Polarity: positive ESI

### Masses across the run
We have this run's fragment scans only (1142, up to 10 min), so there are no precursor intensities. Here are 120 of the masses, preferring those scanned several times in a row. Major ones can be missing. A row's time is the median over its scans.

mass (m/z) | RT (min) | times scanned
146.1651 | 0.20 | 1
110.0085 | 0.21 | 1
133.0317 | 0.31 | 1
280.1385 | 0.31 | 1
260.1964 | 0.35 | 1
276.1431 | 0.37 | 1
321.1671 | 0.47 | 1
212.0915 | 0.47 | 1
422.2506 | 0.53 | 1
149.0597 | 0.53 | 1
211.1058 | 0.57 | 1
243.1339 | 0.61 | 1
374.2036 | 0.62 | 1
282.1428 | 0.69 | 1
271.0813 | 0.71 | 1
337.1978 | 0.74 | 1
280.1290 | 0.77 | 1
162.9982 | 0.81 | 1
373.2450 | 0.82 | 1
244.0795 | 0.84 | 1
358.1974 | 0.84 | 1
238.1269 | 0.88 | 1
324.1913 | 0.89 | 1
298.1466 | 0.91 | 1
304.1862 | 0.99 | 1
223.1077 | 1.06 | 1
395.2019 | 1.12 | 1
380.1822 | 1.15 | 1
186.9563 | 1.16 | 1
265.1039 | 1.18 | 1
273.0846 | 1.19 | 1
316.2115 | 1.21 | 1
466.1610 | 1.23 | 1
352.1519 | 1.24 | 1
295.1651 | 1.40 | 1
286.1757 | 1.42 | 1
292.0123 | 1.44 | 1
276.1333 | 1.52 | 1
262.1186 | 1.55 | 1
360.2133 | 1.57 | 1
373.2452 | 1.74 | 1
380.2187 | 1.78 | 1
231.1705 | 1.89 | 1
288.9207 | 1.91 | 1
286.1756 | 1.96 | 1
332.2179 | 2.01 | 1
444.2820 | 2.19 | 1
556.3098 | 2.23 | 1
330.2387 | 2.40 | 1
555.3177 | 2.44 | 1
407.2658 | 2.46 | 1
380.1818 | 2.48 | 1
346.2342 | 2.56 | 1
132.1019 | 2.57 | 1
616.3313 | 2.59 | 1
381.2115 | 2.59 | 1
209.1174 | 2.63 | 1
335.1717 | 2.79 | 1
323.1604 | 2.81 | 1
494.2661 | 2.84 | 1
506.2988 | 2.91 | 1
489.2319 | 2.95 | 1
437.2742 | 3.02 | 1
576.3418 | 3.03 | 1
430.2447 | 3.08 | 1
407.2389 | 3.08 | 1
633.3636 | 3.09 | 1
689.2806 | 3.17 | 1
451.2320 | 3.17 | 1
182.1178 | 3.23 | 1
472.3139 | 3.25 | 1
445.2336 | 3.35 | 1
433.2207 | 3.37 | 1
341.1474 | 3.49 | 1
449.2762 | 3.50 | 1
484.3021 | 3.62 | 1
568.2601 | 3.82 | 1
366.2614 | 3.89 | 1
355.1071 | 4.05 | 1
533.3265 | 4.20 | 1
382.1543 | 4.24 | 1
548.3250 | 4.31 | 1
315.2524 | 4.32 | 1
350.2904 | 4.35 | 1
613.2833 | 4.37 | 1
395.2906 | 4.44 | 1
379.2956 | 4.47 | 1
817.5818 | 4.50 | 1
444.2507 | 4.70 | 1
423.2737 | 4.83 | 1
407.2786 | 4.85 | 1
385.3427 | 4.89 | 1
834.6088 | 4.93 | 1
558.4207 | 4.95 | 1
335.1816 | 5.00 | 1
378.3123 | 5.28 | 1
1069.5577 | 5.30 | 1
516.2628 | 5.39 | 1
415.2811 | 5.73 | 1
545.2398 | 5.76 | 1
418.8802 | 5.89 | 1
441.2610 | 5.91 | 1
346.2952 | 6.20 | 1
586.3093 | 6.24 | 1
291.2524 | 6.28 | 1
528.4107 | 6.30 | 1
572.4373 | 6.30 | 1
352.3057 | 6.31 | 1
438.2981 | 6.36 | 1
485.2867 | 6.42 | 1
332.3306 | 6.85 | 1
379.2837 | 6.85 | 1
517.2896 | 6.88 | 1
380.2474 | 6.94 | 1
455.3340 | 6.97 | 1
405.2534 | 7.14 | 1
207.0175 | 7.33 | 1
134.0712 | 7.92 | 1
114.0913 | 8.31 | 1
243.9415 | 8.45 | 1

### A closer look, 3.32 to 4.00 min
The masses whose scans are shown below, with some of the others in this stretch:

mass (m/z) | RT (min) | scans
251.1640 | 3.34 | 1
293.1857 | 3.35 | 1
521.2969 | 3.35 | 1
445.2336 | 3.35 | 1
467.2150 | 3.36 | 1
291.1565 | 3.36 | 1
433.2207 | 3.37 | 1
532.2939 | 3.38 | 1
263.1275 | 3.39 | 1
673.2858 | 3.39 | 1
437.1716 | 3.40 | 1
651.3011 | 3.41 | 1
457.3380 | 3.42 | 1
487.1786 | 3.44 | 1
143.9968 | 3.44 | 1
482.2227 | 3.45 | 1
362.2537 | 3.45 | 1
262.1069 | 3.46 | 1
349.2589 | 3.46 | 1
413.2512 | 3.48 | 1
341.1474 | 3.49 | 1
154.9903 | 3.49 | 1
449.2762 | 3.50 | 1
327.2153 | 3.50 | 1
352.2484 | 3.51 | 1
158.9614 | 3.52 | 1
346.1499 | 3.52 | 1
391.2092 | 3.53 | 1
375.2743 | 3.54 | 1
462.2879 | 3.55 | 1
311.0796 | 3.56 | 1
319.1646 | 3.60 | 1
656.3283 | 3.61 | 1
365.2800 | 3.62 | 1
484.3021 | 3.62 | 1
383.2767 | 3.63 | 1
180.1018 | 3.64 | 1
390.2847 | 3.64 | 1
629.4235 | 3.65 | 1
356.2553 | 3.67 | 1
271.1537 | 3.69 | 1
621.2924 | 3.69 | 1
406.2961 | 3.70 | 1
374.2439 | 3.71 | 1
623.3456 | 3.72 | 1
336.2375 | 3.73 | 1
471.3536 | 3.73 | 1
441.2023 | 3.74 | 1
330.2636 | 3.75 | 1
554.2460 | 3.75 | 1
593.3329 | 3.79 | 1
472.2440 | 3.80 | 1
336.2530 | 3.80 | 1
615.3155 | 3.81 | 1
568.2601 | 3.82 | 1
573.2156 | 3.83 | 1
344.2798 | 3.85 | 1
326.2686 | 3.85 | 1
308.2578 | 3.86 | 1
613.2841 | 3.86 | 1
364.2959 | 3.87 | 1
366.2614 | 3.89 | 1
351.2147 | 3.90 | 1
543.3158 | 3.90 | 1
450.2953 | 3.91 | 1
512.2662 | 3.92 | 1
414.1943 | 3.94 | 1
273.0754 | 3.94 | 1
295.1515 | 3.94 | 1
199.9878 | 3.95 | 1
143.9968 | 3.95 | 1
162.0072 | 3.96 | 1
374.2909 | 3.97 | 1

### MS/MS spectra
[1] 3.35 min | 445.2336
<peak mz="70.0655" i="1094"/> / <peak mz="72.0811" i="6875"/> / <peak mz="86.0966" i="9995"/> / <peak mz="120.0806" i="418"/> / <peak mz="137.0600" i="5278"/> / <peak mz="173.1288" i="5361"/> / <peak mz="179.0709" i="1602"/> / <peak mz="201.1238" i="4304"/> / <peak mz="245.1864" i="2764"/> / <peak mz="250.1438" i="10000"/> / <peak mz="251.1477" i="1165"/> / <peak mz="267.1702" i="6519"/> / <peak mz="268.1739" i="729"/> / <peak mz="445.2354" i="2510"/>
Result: [M+H]+ of C24H32N2O6; best candidate, uncertain: JBIR-94, COc1cc(CCC(=O)NCCCCNC(=O)CCc2ccc(O)c(OC)c2)ccc1O. (p = 0.61). Class: Phenols.
Assigned peaks:
  70.0655: C4H8N+
  72.0811: C4H10N+
  86.0966: C5H12N+
  120.0806: C8H10N+
  137.0600: C8H9O2+
  173.1288: C8H17N2O2+
  179.0709: C10H11O3+
  201.1238: C9H17N2O3+
  245.1864: C12H25N2O3+
  250.1438: C14H20NO3+
  267.1702: C14H23N2O3+
  445.2354: precursor
Ranked candidates for C24H32N2O6 [M+H]+:
  JBIR-94, COc1cc(CCC(=O)NCCCCNC(=O)CCc2ccc(O)c(OC)c2)ccc1O, p=0.61
  COc1ccc(CCC(=O)NCCCCNC(=O)CCc2ccc(OC)c(O)c2)cc1O (in silico), p=0.03
  not listed, p=0.36

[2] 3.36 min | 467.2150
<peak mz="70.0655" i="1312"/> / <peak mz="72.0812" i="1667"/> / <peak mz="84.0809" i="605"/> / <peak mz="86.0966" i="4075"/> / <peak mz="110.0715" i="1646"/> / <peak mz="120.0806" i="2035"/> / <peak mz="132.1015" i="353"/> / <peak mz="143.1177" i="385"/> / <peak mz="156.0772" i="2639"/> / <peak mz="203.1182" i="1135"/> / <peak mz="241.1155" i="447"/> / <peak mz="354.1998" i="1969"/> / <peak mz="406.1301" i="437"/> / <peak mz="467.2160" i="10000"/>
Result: Elutes with scan 1, and together they fit one molecule, C24H32N2O6, as [M+H]+ there and [M+Na]+ here. [M+Na]+ of C24H32N2O6; best candidate, uncertain: JBIR-94, COc1cc(CCC(=O)NCCCCNC(=O)CCc2ccc(O)c(OC)c2)ccc1O. (p = 0.56). Class: Phenols. This ion alone may not settle the call.
Assigned peaks:
  70.0655: C4H8N+
  72.0812: C4H10N+
  84.0809: C5H10N+
  86.0966: C5H12N+
  120.0806: C8H10N+
  132.1015: C6H14NO2+
  143.1177: C7H15N2O+
  203.1182: C12H15N2O+
  241.1155: C9H18N2NaO4+
  467.2160: precursor

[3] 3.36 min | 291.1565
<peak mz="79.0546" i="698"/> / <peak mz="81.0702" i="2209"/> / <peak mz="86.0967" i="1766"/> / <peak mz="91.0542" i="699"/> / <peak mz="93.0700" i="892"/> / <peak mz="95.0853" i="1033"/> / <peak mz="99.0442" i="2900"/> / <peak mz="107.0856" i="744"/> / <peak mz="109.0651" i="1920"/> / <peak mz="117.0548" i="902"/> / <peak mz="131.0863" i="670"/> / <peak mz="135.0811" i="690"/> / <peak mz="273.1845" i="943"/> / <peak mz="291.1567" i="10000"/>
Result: By mass alone: 135.0811 C9H11O+, 117.0548 C5H9O3+, 109.0651 C7H9O+, 107.0856 C8H11+, 95.0853 C7H11+, 93.0700 C7H9+, 91.0542 C7H7+, 86.0967 C5H12N+, 81.0702 C6H9+, 79.0546 C6H7+. Formula: undetermined. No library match.

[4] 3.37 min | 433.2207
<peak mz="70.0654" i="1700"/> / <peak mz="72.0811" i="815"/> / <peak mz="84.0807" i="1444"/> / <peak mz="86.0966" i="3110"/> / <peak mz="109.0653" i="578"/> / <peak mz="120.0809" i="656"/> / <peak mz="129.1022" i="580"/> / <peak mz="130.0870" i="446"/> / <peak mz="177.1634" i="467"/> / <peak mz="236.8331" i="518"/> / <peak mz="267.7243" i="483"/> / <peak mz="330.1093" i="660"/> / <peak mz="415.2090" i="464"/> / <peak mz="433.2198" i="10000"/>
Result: Precursor loses H2O to 415.2090. By mass alone: 130.0870 C6H12NO2+, 120.0809 C8H10N+, 109.0653 C7H9O+, 86.0966 C5H12N+, 84.0807 C5H10N+, 72.0811 C4H10N+, 70.0654 C4H8N+. Formula: undetermined. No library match.

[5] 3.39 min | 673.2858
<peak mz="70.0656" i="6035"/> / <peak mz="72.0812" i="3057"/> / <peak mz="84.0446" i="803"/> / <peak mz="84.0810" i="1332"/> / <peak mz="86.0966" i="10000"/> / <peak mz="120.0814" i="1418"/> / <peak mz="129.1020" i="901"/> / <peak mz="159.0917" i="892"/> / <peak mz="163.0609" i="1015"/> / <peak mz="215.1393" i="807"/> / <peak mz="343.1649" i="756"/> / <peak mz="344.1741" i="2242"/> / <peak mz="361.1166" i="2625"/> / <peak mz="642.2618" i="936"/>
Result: Ion formula probably C34H42N4NaO9+. A better scan would help confirm this. (p = 0.72).
Assigned peaks:
  70.0656: C4H8N+
  72.0812: C4H10N+
  84.0446: C4H6NO+
  84.0810: C5H10N+
  86.0966: C5H12N+
  120.0814: C8H10N+
  129.1020: C6H13N2O+
  159.0917: C10H11N2+
  215.1393: C10H19N2O3+

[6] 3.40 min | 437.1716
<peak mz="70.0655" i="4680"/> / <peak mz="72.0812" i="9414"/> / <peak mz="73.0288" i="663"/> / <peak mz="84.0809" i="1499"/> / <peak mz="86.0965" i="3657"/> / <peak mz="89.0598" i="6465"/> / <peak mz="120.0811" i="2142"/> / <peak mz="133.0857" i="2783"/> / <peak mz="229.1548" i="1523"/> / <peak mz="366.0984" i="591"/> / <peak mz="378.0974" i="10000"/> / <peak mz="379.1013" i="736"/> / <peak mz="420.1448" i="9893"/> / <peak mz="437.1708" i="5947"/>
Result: Ion formula probably C24H25N2O6+. (p = 0.82).
Assigned peaks:
  70.0655: C4H8N+
  72.0812: C4H10N+
  73.0288: C3H5O2+
  84.0809: C5H10N+
  86.0965: C5H12N+
  120.0811: C8H10N+
  366.0984: C20H16NO6+ loss of C4H9N
  378.0974: C21H16NO6+ loss of C3H9N
  420.1448: C24H22NO6+ loss of NH3
  437.1708: precursor

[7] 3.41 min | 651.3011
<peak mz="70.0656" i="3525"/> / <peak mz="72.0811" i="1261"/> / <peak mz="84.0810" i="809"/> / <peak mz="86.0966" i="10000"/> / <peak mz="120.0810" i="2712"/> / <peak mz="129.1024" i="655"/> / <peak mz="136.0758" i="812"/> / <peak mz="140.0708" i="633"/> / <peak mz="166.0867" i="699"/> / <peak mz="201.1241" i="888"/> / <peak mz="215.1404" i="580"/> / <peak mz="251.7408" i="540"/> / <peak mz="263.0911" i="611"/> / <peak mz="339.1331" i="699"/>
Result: Ion formula probably C34H43N4O9+. This ion alone may not settle the call. (p = 0.66).
Assigned peaks:
  70.0656: C4H8N+
  72.0811: C4H10N+
  84.0810: C5H10N+
  86.0966: C5H12N+
  120.0810: C8H10N+
  129.1024: C6H13N2O+
  136.0758: C8H10NO+
  140.0708: C7H10NO2+
  166.0867: C9H12NO2+
  201.1241: C9H17N2O3+
  215.1404: C10H19N2O3+
  263.0911: C14H15O5+
  339.1331: C19H19N2O4+

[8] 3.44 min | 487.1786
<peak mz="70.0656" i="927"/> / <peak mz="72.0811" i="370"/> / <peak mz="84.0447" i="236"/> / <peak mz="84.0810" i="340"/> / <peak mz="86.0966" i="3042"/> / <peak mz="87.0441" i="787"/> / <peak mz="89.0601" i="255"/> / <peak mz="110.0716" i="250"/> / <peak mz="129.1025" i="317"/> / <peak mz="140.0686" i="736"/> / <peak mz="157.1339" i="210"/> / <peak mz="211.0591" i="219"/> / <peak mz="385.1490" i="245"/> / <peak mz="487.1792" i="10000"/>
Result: By mass alone: 157.1339 C8H17N2O+, 129.1025 C6H13N2O+, 89.0601 C4H9O2+, 87.0441 C4H7O2+, 86.0966 C5H12N+, 84.0810 C5H10N+, 84.0447 C4H6NO+, 72.0811 C4H10N+, 70.0656 C4H8N+. Formula: undetermined. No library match.

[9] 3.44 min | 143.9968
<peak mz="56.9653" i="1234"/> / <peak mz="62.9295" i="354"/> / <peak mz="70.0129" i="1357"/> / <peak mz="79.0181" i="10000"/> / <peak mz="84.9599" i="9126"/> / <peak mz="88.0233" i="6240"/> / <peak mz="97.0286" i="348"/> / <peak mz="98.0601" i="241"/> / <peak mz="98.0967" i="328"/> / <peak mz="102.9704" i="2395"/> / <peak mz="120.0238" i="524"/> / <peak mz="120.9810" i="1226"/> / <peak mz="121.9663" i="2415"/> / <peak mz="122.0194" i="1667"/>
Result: Likely inorganic or metal-containing ion. A better scan would help confirm this. (p = 0.78)

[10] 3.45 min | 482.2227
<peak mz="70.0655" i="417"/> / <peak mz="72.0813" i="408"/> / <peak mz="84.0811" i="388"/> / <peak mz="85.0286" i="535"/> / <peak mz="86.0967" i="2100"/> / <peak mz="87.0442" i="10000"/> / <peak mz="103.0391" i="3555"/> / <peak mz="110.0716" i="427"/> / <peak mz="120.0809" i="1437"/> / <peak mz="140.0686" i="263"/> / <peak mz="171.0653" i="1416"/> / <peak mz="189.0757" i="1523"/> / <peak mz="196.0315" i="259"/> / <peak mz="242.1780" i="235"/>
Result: Ion formula probably C20H36NO12+. (p = 0.50).
Assigned peaks:
  85.0286: C4H5O2+
  87.0442: C4H7O2+
  103.0391: C4H7O3+
  171.0653: C8H11O4+
  189.0757: C8H13O5+

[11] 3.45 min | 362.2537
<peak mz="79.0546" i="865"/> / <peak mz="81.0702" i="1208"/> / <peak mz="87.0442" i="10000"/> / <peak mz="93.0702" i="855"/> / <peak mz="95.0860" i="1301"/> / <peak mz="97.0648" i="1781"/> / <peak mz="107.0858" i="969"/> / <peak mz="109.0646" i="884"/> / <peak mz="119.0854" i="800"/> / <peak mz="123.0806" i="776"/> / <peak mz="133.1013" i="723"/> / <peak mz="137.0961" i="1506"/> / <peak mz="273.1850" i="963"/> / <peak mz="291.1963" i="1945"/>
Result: Likely formula C18H32O6 ([M+NH4]+, ion C18H36NO6+). A better scan would help confirm this. (p = 0.92).
Assigned peaks:
  79.0546: C6H7+
  81.0702: C6H9+
  87.0442: C4H7O2+
  93.0702: C7H9+
  95.0860: C7H11+
  97.0648: C6H9O+
  107.0858: C8H11+
  109.0646: C7H9O+
  119.0854: C9H11+
  123.0806: C8H11O+
  133.1013: C10H13+
  137.0961: C9H13O+
  273.1850: C18H25O2+
  291.1963: C18H27O3+
Ranked candidates for C18H32O6 [M+NH4]+:
  delta14-10-PhytoF, CCC(O)C=CC1OC(C(O)CCCCCCCC(=O)O)CC1O, p=0.11
  delta14-9-PhytoF, CCC(O)C=CC(O)C1CC(O)C(CCCCCCCC(=O)O)O1, p=0.06
  FA 18:2+4O, CCC(O)C1CC(O)C(C=CC(O)CCCCCCCC(=O)O)O1, p=0.05
  delta10-13-PhytoF, CCC1OC(C(O)C=CC(O)CCCCCCCC(=O)O)CC1O, p=0.04
  not listed, p=0.74

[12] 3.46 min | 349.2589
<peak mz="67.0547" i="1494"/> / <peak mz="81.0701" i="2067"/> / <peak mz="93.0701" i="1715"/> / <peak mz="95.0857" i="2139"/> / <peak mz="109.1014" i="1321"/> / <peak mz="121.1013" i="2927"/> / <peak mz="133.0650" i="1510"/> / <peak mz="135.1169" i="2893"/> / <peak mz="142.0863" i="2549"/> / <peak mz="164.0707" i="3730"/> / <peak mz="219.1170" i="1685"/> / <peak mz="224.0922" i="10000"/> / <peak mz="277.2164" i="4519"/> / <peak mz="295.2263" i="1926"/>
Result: Precursor loses 3 H2O to 295.2263. By mass alone: 135.1169 C10H15+, 121.1013 C9H13+, 109.1014 C8H13+, 95.0857 C7H11+, 93.0701 C7H9+, 81.0701 C6H9+, 67.0547 C5H7+. Formula: undetermined. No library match.

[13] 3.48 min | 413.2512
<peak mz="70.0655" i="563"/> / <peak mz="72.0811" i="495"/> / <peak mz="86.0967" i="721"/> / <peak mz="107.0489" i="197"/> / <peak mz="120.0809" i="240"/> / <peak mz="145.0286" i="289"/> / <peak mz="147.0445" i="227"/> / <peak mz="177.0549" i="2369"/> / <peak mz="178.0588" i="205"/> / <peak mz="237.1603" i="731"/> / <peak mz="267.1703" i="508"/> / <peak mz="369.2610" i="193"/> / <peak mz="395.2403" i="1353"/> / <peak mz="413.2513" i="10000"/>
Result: Precursor loses H2O to 395.2403. By mass alone: 120.0809 C8H10N+, 86.0967 C5H12N+, 72.0811 C4H10N+, 70.0655 C4H8N+. Formula: undetermined. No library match.

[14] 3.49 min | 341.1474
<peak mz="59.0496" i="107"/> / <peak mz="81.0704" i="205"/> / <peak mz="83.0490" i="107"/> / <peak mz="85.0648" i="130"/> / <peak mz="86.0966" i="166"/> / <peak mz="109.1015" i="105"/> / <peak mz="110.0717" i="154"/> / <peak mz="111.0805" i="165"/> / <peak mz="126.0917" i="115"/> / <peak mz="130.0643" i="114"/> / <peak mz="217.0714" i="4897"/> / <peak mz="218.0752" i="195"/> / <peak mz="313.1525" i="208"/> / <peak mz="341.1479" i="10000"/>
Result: Likely formula C17H22N2O4 ([M+Na]+, ion C17H22N2NaO4+). This ion alone may not settle the call. (p = 0.72).
Assigned peaks:
  81.0704: C6H9+
  217.0714: C10H12NNaO3+•
  313.1525: C16H22N2NaO3+ loss of CO
  341.1479: precursor

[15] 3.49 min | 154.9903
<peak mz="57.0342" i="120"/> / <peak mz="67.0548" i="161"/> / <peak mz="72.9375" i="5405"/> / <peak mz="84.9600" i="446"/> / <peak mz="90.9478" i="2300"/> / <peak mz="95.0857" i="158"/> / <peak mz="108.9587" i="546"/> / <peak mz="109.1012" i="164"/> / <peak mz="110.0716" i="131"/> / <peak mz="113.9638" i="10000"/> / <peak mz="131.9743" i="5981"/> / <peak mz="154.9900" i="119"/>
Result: Likely inorganic or metal-containing ion. (p = 0.80)

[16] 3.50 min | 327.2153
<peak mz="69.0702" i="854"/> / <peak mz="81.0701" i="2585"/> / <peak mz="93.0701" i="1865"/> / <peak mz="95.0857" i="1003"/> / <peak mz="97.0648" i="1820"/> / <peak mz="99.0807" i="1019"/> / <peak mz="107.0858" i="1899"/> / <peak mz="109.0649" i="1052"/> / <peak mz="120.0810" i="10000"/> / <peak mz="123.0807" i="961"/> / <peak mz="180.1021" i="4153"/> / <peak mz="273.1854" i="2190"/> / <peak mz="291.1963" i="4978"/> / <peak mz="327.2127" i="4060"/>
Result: By mass alone: 123.0807 C8H11O+, 120.0810 C8H10N+, 107.0858 C8H11+, 99.0807 C6H11O+, 95.0857 C7H11+, 93.0701 C7H9+, 81.0701 C6H9+, 69.0702 C5H9+. Formula: undetermined. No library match.

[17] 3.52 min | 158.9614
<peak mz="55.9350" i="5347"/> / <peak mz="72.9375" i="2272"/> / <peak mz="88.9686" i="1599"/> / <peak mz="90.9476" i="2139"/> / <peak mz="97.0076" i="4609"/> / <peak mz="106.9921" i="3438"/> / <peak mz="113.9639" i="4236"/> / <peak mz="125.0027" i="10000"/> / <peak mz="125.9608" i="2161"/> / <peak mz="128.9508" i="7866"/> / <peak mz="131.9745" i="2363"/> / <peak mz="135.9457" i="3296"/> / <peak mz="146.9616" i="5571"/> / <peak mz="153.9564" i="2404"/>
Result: Likely salt cluster ion. (p = 0.80)

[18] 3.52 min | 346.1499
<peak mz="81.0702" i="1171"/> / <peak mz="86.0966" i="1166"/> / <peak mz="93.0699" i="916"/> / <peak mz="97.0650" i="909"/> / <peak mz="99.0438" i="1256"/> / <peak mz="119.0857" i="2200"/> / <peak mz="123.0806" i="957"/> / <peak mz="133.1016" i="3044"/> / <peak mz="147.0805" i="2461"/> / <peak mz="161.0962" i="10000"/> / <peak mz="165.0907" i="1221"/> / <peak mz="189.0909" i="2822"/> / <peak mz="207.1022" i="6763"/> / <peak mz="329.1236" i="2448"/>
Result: Likely formula C15H20O8 ([M+NH4]+, ion C15H24NO8+). (p = 0.88).
Assigned peaks:
  81.0702: C6H9+
  93.0699: C7H9+
  97.0650: C6H9O+
  99.0438: C5H7O2+
  119.0857: C9H11+
  123.0806: C8H11O+
  133.1016: C10H13+
  147.0805: C10H11O+
  161.0962: C11H13O+
  165.0907: C10H13O2+
  189.0909: C12H13O2+
  207.1022: C12H15O3+
  329.1236: C15H21O8+ loss of NH3
Ranked candidates for C15H20O8 [M+NH4]+:
  CC(=CC=CCC(C)C(CC(=O)O)OC(=O)CC(=O)O)C(=O)O (in silico), p=0.10
  not listed, p=0.90

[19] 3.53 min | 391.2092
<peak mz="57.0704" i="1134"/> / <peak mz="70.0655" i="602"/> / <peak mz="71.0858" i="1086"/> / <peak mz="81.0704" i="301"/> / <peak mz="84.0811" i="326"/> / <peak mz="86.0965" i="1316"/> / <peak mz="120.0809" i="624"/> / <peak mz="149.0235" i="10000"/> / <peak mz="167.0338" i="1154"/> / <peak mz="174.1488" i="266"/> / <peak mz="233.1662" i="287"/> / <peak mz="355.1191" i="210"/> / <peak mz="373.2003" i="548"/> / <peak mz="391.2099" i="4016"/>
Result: By mass alone: 120.0809 C8H10N+, 86.0965 C5H12N+, 71.0858 C5H11+, 70.0655 C4H8N+, 57.0704 C4H9+. Formula: undetermined. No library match.

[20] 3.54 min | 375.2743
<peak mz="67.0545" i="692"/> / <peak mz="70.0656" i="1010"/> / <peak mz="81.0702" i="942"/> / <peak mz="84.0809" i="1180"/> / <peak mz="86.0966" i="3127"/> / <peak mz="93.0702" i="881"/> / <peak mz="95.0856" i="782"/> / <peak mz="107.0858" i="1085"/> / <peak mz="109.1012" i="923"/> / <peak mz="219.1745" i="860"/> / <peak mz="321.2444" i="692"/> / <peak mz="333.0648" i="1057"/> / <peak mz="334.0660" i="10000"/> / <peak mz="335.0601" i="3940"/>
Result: By mass alone: 109.1012 C8H13+, 107.0858 C8H11+, 95.0856 C7H11+, 93.0702 C7H9+, 86.0966 C5H12N+, 84.0809 C5H10N+, 81.0702 C6H9+, 70.0656 C4H8N+, 67.0545 C5H7+. Formula: undetermined. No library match.

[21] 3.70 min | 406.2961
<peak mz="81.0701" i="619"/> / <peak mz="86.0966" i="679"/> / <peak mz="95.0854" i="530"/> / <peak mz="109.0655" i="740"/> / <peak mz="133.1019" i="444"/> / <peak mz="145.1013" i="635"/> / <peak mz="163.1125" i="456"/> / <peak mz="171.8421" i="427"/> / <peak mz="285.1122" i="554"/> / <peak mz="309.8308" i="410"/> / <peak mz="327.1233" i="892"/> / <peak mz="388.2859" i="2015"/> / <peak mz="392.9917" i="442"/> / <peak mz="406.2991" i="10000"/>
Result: Precursor loses H2O to 388.2859. By mass alone: 163.1125 C11H15O+, 145.1013 C11H13+, 133.1019 C10H13+, 109.0655 C7H9O+, 95.0854 C7H11+, 86.0966 C5H12N+, 81.0701 C6H9+. Formula: undetermined. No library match.

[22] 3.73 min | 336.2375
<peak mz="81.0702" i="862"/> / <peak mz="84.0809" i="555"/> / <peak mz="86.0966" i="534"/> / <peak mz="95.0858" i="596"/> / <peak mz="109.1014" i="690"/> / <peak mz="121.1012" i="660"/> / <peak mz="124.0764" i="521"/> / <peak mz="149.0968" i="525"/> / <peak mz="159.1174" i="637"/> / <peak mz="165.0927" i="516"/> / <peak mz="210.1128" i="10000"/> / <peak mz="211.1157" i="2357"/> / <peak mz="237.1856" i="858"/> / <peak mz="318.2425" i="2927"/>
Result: Ion formula probably C16H34NO6+. This ion alone may not settle the call. Much of the strong signal is not assigned to this ion.

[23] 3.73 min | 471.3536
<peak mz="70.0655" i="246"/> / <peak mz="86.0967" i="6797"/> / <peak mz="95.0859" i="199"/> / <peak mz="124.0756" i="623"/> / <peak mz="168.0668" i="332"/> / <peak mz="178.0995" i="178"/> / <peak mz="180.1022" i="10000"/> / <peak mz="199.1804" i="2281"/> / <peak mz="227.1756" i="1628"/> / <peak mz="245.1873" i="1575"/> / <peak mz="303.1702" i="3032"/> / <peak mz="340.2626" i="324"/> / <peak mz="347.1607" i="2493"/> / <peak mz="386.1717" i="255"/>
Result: Likely formula C24H46N4O5 ([M+H]+, ion C24H47N4O5+). (p = 0.84).
Assigned peaks:
  86.0967: C5H12N+
  124.0756: C7H10NO+
  180.1022: C10H14NO2+
  199.1804: C11H23N2O+
  227.1756: C12H23N2O2+
  245.1873: C12H25N2O3+

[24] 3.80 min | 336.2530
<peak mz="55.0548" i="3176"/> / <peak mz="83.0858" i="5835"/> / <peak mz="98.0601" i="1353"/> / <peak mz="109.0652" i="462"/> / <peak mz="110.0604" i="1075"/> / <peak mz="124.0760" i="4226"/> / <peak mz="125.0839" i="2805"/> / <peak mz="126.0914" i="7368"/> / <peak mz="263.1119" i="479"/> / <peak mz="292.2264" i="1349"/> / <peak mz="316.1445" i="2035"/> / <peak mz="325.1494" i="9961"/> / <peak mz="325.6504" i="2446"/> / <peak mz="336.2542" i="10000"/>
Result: Likely formula C20H33NO3 ([M+H]+, ion C20H34NO3+). (p = 0.79).
Assigned peaks:
  55.0548: C4H7+
  83.0858: C6H11+
  98.0601: C5H8NO+
  109.0652: C7H9O+
  110.0604: C6H8NO+
  124.0760: C7H10NO+
  126.0914: C7H12NO+
  292.2264: C18H30NO2+ loss of C2H4O
  336.2542: precursor

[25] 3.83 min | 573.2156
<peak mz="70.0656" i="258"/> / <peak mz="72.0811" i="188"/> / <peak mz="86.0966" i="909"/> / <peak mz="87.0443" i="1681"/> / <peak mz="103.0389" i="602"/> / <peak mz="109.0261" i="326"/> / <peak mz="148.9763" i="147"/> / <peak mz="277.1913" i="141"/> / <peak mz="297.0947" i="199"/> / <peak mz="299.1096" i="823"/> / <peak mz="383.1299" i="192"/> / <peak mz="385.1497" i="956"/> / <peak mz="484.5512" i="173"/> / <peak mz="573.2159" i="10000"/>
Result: By mass alone: 103.0389 C4H7O3+, 87.0443 C4H7O2+, 86.0966 C5H12N+, 72.0811 C4H10N+, 70.0656 C4H8N+. Formula: undetermined. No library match.

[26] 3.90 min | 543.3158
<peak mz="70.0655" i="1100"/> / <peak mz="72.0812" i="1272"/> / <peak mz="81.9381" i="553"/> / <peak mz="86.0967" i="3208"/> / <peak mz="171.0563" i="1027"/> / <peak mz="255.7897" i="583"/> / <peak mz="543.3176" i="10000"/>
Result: By mass alone: 86.0967 C5H12N+, 72.0812 C4H10N+, 70.0655 C4H8N+. Formula: undetermined. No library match.

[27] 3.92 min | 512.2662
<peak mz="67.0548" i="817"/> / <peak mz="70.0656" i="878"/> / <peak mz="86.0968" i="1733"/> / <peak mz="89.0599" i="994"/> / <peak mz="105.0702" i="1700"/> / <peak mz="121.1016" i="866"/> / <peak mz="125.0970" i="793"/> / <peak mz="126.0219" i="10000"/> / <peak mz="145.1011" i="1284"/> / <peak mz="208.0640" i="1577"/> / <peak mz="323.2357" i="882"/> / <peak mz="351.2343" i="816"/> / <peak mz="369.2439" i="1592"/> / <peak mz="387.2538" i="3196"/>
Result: Likely formula C26H41NO7S ([M+H]+, ion C26H42NO7S+). (p = 0.85). Class: Steroids and steroid derivatives.
Assigned peaks:
  67.0548: C5H7+
  70.0656: C4H8N+
  86.0968: C5H12N+
  105.0702: C8H9+
  121.1016: C9H13+
  125.0970: C8H13O+
  126.0219: C2H8NO3S+
  145.1011: C11H13+
  208.0640: C7H14NO4S+
  323.2357: C23H31O+
  351.2343: C21H35O2S+
  387.2538: C24H35O4+

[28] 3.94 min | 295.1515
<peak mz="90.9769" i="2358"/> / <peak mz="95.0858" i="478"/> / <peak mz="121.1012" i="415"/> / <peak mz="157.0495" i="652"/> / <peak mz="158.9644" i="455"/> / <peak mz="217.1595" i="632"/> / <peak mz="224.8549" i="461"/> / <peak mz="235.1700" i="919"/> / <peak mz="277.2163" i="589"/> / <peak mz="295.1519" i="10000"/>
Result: By mass alone: 121.1012 C9H13+, 95.0858 C7H11+. Formula: undetermined. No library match.

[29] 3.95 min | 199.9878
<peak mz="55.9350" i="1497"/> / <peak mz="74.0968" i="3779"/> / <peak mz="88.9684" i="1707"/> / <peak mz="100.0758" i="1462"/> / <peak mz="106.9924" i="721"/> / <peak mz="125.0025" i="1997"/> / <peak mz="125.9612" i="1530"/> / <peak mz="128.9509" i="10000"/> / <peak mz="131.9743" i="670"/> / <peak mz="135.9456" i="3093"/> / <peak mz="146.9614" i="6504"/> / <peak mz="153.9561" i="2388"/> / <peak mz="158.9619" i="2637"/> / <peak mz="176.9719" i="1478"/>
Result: Likely inorganic or metal-containing ion. (p = 0.80)

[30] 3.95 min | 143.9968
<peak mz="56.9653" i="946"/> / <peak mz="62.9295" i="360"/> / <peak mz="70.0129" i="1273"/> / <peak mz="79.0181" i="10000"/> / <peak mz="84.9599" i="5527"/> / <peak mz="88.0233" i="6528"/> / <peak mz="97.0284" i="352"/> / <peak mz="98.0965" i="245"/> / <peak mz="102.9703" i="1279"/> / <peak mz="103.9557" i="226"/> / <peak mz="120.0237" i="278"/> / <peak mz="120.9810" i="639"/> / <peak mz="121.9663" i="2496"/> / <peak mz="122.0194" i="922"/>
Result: Likely inorganic or metal-containing ion. A better scan would help confirm this. (p = 0.78)

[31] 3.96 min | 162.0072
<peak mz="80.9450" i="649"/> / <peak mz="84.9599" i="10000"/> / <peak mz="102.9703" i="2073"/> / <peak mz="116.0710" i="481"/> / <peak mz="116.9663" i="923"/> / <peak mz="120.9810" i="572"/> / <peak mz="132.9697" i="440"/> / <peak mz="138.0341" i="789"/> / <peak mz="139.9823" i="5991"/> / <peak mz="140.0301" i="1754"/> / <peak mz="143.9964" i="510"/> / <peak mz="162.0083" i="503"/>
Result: Likely inorganic or metal-containing ion. (p = 0.80)

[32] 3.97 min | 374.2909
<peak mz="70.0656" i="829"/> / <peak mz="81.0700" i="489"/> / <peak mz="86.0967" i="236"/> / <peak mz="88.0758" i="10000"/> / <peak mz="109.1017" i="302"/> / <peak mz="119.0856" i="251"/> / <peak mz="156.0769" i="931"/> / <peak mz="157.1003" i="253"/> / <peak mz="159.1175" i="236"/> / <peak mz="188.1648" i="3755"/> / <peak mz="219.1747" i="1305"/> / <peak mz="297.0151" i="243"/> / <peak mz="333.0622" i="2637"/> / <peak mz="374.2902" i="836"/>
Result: Likely formula C20H39NO5 ([M+H]+, ion C20H40NO5+). A better scan would help confirm this. (p = 0.77).
Assigned peaks:
  70.0656: C4H8N+
  81.0700: C6H9+
  88.0758: C4H10NO+
  188.1648: C10H22NO2+
  374.2902: precursor

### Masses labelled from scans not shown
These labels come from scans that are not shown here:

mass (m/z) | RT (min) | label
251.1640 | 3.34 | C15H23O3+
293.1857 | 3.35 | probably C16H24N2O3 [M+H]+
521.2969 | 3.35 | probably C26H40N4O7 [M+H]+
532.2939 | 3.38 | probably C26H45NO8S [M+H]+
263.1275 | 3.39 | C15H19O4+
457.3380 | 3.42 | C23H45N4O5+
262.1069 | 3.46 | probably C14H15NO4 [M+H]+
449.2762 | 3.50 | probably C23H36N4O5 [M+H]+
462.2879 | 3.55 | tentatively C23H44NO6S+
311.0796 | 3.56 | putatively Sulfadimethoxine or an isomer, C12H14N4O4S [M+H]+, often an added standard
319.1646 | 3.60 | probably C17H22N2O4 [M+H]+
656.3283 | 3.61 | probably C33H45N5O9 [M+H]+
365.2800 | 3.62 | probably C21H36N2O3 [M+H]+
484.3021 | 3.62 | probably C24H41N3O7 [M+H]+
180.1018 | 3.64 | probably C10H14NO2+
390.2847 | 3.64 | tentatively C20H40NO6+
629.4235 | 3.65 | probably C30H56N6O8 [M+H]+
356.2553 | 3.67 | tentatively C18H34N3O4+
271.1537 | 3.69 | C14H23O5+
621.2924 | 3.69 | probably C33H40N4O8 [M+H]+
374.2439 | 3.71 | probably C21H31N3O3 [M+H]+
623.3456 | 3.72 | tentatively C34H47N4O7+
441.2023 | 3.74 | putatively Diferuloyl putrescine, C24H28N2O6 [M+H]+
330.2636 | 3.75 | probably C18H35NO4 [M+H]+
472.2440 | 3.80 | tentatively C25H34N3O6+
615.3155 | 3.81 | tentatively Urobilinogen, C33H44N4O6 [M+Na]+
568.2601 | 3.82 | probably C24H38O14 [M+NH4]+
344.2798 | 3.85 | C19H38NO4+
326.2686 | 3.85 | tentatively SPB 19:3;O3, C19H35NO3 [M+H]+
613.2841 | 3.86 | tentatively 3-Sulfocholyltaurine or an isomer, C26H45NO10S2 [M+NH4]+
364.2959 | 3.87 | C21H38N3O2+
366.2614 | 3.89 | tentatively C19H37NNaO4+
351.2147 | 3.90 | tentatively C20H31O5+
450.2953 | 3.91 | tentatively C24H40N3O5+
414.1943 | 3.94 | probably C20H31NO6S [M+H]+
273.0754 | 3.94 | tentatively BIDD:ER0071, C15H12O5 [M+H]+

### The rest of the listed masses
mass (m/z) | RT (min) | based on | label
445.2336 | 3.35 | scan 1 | tentatively JBIR-94, C24H32N2O6 [M+H]+
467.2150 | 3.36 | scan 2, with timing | probably [M+Na]+ of the molecule that gives 445.2336 (tentatively JBIR-94)
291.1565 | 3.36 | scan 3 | no label
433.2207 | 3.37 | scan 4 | no label
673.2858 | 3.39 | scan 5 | tentatively C34H42N4NaO9+
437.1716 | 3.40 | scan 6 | tentatively C24H25N2O6+
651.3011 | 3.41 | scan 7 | tentatively C34H43N4O9+
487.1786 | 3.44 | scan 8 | no label
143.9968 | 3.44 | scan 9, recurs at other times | probably an inorganic or metal-containing ion (perhaps background, or a peak's tail)
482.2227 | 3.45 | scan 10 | tentatively C20H36NO12+
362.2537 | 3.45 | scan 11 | probably C18H32O6 [M+NH4]+
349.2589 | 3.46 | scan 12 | no label
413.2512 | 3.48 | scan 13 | no label
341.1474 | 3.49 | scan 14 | probably C17H22N2O4 [M+Na]+
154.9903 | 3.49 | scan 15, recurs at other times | probably an inorganic or metal-containing ion (perhaps background, or a peak's tail)
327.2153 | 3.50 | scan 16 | no label
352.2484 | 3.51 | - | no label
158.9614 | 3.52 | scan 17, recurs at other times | probably a salt cluster ion (perhaps background, or a peak's tail)
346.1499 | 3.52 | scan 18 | probably C15H20O8 [M+NH4]+
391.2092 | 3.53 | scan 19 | no label
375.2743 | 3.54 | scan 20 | no label
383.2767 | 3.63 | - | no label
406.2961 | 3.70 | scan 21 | no label
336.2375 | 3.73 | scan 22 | tentatively C16H34NO6+ (the spectrum may be mixed)
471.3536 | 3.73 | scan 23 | probably C24H46N4O5 [M+H]+
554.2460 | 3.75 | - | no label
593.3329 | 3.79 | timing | probably [M+H]+ of the molecule that gives 615.3155 (tentatively Urobilinogen)
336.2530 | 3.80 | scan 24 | probably C20H33NO3 [M+H]+
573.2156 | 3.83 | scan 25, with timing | probably [M+Na]+ of the molecule that gives 568.2601 (C24H38O14)
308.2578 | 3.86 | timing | probably [M+H-H2O]+ of the molecule that gives 326.2686 (tentatively SPB 19:3;O3)
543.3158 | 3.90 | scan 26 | no label
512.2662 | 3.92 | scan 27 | probably C26H41NO7S [M+H]+
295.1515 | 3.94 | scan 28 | no label
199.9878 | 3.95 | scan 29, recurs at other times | probably an inorganic or metal-containing ion (perhaps background, or a peak's tail)
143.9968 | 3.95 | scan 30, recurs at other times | probably an inorganic or metal-containing ion (perhaps background, or a peak's tail)
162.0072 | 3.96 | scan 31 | probably an inorganic or metal-containing ion
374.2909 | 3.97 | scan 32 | probably C20H39NO5 [M+H]+

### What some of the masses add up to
- At 3.35 min, 2 masses probably come from one molecule, tentatively JBIR-94 (C24H32N2O6): 445.2336 [M+H]+ and 467.2150 [M+Na]+.
- At 3.81 min, 2 masses probably come from one molecule, tentatively Urobilinogen (C33H44N4O6): 615.3155 [M+Na]+ and 593.3329 [M+H]+.
- At 3.82 min, 2 masses probably come from one molecule, C24H38O14: 568.2601 [M+NH4]+ and 573.2156 [M+Na]+.
- At 3.85 min, 2 masses probably come from one molecule, tentatively SPB 19:3;O3 (C19H35NO3): 326.2686 [M+H]+ and 308.2578 [M+H-H2O]+.